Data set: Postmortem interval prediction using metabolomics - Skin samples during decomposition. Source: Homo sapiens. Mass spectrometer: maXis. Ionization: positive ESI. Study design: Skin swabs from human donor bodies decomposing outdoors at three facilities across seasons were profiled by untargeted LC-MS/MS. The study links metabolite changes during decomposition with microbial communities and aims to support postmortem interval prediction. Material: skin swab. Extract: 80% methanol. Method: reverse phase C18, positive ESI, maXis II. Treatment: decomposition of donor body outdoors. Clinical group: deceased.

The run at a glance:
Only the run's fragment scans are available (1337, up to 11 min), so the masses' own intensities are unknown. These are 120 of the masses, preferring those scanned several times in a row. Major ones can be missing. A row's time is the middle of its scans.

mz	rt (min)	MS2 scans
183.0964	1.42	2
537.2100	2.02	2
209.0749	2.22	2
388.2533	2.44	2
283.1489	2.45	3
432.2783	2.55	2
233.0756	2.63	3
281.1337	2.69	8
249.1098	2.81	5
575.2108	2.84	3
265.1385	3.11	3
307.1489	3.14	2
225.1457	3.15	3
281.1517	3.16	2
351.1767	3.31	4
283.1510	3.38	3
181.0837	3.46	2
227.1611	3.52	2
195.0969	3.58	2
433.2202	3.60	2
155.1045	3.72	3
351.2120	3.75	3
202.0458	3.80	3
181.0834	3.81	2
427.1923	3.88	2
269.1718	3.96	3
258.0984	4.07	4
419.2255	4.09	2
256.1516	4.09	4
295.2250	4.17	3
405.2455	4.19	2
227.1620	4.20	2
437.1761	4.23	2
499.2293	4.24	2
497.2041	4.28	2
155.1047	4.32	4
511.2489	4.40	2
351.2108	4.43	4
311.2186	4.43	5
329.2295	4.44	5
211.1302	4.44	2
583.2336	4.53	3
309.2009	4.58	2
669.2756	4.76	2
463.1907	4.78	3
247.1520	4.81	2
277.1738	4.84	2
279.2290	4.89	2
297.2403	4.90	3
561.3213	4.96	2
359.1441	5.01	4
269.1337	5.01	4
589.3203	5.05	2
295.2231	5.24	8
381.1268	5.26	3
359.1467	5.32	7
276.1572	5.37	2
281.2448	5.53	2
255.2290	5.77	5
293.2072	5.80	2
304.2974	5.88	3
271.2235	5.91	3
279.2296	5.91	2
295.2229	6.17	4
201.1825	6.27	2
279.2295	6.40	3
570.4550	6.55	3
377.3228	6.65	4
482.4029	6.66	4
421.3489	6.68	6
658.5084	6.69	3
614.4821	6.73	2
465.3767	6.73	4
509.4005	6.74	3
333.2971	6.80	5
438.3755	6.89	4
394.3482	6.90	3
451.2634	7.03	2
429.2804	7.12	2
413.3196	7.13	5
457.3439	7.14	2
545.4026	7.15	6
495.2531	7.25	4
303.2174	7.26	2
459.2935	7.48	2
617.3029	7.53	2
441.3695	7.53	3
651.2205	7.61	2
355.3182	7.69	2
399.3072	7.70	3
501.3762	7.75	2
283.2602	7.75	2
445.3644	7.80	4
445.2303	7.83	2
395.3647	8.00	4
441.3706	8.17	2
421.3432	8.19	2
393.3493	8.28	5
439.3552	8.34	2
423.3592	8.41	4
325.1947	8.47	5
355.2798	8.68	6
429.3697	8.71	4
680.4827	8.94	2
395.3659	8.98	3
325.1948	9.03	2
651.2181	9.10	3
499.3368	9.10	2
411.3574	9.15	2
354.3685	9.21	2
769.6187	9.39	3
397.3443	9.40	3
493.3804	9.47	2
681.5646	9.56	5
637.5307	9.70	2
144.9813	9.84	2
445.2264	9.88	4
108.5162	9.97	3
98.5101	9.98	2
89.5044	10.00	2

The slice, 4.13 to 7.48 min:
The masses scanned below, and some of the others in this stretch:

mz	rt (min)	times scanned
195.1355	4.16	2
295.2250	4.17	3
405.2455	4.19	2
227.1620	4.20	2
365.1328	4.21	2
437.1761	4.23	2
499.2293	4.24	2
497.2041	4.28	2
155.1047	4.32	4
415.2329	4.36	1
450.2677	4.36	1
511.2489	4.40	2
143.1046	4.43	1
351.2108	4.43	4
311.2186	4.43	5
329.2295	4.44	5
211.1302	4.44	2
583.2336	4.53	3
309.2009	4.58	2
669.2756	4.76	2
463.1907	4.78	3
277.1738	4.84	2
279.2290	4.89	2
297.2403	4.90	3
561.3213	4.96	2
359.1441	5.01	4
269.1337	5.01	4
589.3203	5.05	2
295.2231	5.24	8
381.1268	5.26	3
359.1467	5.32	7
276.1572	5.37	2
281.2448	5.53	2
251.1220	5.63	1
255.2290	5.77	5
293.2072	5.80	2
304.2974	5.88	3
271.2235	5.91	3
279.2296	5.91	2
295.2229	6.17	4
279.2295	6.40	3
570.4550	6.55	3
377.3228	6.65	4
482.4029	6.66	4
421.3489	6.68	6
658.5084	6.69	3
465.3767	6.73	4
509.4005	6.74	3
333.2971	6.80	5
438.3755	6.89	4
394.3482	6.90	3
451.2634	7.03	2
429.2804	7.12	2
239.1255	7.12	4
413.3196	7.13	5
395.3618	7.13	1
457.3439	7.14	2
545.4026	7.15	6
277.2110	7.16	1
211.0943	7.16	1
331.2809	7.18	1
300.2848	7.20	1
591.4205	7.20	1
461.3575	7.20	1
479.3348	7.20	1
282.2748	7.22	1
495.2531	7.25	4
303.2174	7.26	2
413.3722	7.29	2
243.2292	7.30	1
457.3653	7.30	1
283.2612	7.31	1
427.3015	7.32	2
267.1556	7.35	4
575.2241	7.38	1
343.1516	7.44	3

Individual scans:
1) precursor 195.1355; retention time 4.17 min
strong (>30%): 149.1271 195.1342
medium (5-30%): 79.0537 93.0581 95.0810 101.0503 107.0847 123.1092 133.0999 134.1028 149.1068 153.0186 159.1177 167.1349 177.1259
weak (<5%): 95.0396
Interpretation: Mass differences fit H2O to 177.1259. Formula: undetermined. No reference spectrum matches.

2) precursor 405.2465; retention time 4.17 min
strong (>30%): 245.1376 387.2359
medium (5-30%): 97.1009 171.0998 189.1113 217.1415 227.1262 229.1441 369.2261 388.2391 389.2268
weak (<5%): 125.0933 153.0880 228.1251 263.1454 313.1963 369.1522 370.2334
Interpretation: Tentative composition C20H37O8+.
Fragment ions: 97.1009 C7H13+ | 171.0998 C9H15O3+ | 189.1113 C9H17O4+ | 217.1415 C11H21O4+ | 227.1262 C12H19O4+ | 229.1441 C12H21O4+ | 245.1376 C12H21O5+ | 369.2261 C20H33O6+ loss of 2 H2O | 387.2359 C20H35O7+ loss of H2O

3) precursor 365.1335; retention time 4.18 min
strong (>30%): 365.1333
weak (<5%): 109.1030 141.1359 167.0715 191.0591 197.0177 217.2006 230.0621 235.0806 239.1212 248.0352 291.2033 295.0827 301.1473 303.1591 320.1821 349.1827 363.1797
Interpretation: Tentative composition C20H22NaO5+. Another ion of the same compound would help confirm this.

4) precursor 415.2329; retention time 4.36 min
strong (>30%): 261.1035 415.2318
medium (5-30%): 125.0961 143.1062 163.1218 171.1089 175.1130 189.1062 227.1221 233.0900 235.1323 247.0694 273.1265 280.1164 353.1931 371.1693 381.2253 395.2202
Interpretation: Tentative composition C21H35O8+. Another ion of the same compound would help confirm this.

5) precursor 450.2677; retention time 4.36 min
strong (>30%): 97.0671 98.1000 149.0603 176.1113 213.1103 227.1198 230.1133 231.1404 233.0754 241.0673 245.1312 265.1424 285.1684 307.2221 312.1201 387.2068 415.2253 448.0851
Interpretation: Ion formula C21H40NO9+; adduct and structure open. This scan alone may not settle the call.

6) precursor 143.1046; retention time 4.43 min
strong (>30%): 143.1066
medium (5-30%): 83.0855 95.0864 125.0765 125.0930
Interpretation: Tentative composition C8H15O2+. This scan alone may not settle the call.
Fragment ions: 83.0855 C6H11+ loss of C2H4O2 | 95.0864 C7H11+ loss of CH4O2 | 143.1066 C8H15O2+ (precursor)
Structure candidates for C8H14O2 [M+H]+, most likely first: 2,2,4,4-tetramethyloxolan-3-one, CC1(C)COC(C)(C)C1=O, p=0.27 | 5-methyl-3a,4,5,6,7,7a-hexahydro-1,3-benzodioxole, CC1CCC2OCOC2C1, p=0.10 | 2-oxabicyclo[3.3.1]nonan-5-ol, OC12CCCC(C1)OCC2, p=0.06 | not listed, p=0.57

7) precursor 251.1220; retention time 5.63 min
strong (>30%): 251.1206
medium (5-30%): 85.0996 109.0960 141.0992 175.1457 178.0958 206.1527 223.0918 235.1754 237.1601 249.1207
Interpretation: Mass differences fit C2H4 to 223.0918. Small ions: 85.0996 C6H13+. Formula: undetermined. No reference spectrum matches.

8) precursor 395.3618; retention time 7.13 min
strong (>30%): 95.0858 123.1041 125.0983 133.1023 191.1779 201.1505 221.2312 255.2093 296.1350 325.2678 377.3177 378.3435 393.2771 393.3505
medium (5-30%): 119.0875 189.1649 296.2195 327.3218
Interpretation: Tentative composition C29H47+. This scan alone may not settle the call.

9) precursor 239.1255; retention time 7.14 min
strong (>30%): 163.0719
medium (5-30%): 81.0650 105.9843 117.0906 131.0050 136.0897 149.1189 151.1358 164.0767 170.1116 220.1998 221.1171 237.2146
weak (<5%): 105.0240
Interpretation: Ion formula C13H19O4+; adduct and structure open. This scan alone may not settle the call. Some main peaks are unassigned, so the spectrum may be mixed.

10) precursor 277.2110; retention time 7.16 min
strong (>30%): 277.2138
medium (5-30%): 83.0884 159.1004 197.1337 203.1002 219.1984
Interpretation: Ion formula C16H30NaO2+; adduct and structure open. Another ion of the same compound would help confirm this.

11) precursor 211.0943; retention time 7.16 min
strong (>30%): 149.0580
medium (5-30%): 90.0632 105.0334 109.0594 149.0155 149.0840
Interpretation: Ion formula C11H15O4+; adduct and structure open. This scan alone may not settle the call. Some main peaks are unassigned, so the spectrum may be mixed.

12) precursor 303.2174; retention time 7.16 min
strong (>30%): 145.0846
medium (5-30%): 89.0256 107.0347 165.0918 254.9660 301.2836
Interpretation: Tentative composition C16H31O5+. This scan alone may not settle the call.
Fragment ions: 107.0347 C3H7O4+ | 145.0846 C7H13O3+ | 165.0918 C10H13O2+
Structure candidates for C16H30O5 [M+H]+, most likely first: dibutyl 2-butoxybutanedioate, CCCCOC(=O)CC(OCCCC)C(=O)OCCCC, p=0.22 | bis(2-methylpropyl) 2-(2-methylpropoxy)butanedioate, CC(C)COC(=O)CC(OCC(C)C)C(=O)OCC(C)C, p=0.07 | not listed, p=0.71

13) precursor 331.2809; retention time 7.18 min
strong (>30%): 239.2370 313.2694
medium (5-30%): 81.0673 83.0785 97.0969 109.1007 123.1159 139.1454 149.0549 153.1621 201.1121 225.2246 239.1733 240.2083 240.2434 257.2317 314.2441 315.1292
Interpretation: Tentative composition C19H39O4+.

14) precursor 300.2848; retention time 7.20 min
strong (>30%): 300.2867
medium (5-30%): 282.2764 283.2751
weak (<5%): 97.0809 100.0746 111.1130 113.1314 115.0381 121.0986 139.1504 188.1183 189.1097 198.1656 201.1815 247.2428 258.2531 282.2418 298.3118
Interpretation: Mass differences fit H2O to 282.2764. Formula: undetermined. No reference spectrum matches.

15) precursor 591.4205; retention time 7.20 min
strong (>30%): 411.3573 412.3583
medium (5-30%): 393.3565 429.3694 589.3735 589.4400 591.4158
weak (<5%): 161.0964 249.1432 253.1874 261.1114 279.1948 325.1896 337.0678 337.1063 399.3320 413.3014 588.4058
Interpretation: Tentative composition C35H59O7+. This scan alone may not settle the call. Some main peaks are unassigned, so the spectrum may be mixed.

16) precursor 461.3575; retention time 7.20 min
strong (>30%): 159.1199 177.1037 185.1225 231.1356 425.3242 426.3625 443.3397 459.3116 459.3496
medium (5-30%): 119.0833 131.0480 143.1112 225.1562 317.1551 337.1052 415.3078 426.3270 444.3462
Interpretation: Tentative composition C29H49O4+. This scan alone may not settle the call. Some main peaks are unassigned, so the spectrum may be mixed.

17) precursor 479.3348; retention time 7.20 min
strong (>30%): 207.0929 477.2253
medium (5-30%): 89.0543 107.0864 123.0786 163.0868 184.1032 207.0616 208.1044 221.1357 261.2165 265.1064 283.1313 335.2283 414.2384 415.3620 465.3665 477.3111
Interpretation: Tentative composition C26H48NaO6+. This scan alone may not settle the call. Some main peaks are unassigned, so the spectrum may be mixed.

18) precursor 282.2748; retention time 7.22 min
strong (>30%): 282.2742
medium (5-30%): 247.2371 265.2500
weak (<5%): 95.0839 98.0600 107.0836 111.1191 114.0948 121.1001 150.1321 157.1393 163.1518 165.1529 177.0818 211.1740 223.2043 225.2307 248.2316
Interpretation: Mass differences fit NH3 to 265.2500, H2O + NH3 to 247.2371, C3H9N to 223.2043. Formula: undetermined. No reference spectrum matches.

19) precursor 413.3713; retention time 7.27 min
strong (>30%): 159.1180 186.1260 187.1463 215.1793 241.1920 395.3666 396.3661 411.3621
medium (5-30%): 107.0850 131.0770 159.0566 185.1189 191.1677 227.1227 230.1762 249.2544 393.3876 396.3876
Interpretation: Ranked ion formulas (unconfirmed): C24H49N2O3+, score 0.38. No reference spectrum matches.

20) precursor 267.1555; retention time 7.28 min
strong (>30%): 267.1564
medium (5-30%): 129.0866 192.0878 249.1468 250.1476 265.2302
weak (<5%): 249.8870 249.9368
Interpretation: Ion formula C15H23O4+; adduct and structure open. This scan alone may not settle the call.

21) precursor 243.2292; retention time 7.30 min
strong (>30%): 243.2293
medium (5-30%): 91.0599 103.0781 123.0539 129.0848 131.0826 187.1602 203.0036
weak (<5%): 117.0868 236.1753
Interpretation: Tentative composition C15H31O2+. This scan alone may not settle the call.

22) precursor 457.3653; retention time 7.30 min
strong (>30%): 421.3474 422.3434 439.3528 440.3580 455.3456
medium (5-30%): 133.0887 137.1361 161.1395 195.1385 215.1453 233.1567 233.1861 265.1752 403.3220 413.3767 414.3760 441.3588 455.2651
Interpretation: Mass differences fit H2O to 439.3528, 2 H2O to 421.3474, CO2 to 413.3767. Small ions: 161.1395 C6H17N4O+. Ranked ion formulas (unconfirmed): C25H49N2O5+, score 0.15. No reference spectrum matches.

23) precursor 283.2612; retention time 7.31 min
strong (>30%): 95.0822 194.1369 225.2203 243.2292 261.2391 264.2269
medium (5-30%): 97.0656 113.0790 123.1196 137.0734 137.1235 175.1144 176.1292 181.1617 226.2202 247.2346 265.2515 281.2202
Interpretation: Tentative composition C18H35O2+. Some main peaks are unassigned, so the spectrum may be mixed.

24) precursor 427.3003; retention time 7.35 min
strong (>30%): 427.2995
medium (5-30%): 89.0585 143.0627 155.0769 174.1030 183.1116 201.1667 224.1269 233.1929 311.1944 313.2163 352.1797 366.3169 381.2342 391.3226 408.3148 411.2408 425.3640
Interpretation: Mass differences fit HCl to 391.3226. Small ions: 89.0585 C4H9O2+. Possible markers: 89.0585 (polyethylene glycol unit). Formula: undetermined. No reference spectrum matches.

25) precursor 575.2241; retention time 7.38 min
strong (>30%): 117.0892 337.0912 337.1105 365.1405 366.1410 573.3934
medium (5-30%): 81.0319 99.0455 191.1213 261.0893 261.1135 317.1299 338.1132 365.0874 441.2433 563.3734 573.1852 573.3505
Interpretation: Ion C31H36NaO9+, likely [M+Na]+ of C31H36O9; structure open. This scan alone may not settle the call.
Fragment ions: 99.0455 C5H7O2+ | 261.1135 C15H17O4+ | 337.1105 C20H17O5+ | 365.1405 C22H21O5+

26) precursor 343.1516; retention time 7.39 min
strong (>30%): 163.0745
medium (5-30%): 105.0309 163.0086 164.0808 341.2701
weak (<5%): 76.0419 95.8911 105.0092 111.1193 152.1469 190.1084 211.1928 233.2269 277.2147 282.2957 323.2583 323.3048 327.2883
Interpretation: [M+H]+ of C20H22O5; a weak lead is Di(propylene glycol) dibenzoate, CC(COCC(C)OC(=O)c1ccccc1)OC(=O)c1ccccc1 or something close to it. This scan alone may not settle the call.
Fragment ions: 163.0745 C10H11O2+
Structure candidates for C20H22O5 [M+H]+, most likely first: Di(propylene glycol) dibenzoate, CC(COCC(C)OC(=O)c1ccccc1)OC(=O)c1ccccc1, p=0.44 | not listed, p=0.56

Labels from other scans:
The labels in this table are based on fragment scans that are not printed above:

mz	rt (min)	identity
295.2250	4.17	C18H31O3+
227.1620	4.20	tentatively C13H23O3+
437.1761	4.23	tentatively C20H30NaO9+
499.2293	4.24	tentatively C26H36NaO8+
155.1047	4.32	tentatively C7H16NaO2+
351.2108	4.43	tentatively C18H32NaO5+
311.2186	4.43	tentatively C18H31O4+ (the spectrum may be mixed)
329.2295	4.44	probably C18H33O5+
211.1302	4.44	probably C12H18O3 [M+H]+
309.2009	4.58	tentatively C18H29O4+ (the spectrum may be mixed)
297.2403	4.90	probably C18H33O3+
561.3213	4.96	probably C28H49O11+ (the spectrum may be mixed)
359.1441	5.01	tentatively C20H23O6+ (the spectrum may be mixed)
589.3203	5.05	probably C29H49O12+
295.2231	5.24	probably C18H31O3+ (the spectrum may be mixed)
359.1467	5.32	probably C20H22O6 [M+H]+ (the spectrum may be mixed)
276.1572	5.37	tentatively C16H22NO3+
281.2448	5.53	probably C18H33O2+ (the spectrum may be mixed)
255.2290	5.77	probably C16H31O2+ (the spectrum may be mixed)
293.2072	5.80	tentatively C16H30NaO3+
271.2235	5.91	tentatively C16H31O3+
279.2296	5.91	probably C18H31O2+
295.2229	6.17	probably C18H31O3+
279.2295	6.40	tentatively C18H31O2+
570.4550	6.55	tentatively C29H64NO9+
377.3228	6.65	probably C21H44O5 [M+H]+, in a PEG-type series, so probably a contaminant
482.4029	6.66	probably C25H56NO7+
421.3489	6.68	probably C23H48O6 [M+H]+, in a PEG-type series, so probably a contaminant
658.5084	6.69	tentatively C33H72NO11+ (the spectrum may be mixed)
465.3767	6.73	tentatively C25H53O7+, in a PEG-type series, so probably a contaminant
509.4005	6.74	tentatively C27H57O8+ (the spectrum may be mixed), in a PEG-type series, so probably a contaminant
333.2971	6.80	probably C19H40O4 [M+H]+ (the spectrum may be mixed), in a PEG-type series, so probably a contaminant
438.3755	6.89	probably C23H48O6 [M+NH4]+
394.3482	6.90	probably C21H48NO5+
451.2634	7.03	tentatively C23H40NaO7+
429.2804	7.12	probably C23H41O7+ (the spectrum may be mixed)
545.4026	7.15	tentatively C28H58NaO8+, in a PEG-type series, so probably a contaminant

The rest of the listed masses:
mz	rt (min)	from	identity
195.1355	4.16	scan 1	unassigned
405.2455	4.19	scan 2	tentatively C20H37O8+
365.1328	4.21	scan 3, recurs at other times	tentatively C20H22NaO5+ (perhaps background, or a peak's tail)
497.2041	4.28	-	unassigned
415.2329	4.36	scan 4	tentatively C21H35O8+
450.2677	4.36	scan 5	probably C21H40NO9+
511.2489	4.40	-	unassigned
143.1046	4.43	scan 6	tentatively C8H15O2+
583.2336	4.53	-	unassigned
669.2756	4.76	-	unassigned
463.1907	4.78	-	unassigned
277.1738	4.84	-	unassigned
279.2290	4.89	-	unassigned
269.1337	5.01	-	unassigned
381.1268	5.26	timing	probably [M+Na]+ of the molecule that gives 359.1467 (C20H22O6)
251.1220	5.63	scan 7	unassigned
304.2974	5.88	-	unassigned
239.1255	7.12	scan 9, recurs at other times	probably C13H19O4+ (the spectrum may be mixed) (perhaps background, or a peak's tail)
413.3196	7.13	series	likely a PEG-type polymer or detergent, one of a series 44.026 Da apart in neutral mass
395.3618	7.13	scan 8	tentatively C29H47+
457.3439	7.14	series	likely a PEG-type polymer or detergent, one of a series 44.026 Da apart in neutral mass
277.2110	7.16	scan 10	probably C16H30NaO2+
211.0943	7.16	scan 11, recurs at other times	probably C11H15O4+ (the spectrum may be mixed) (perhaps background, or a peak's tail)
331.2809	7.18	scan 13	tentatively C19H39O4+
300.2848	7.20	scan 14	unassigned
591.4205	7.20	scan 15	tentatively C35H59O7+ (the spectrum may be mixed)
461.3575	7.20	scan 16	tentatively C29H49O4+ (the spectrum may be mixed)
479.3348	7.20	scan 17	tentatively C26H48NaO6+ (the spectrum may be mixed)
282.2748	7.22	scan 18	unassigned
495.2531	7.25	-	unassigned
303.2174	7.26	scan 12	tentatively C16H31O5+
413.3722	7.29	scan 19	unassigned
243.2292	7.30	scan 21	tentatively C15H31O2+
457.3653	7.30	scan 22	unassigned
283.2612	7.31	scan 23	tentatively C18H35O2+ (the spectrum may be mixed)
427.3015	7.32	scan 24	unassigned
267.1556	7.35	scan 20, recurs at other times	probably C15H23O4+ (perhaps background, or a peak's tail)
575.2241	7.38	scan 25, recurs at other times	probably C31H36O9 [M+Na]+ (perhaps background, or a peak's tail)
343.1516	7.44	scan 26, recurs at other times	tentatively Di(propylene glycol) dibenzoate or an isomer, C20H22O5 [M+H]+, usually a lab contaminant (perhaps background, or a peak's tail)

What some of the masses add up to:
- At 5.32 min, 2 masses probably come from one molecule, C20H22O6: 359.1467 [M+H]+ and 381.1268 [M+Na]+.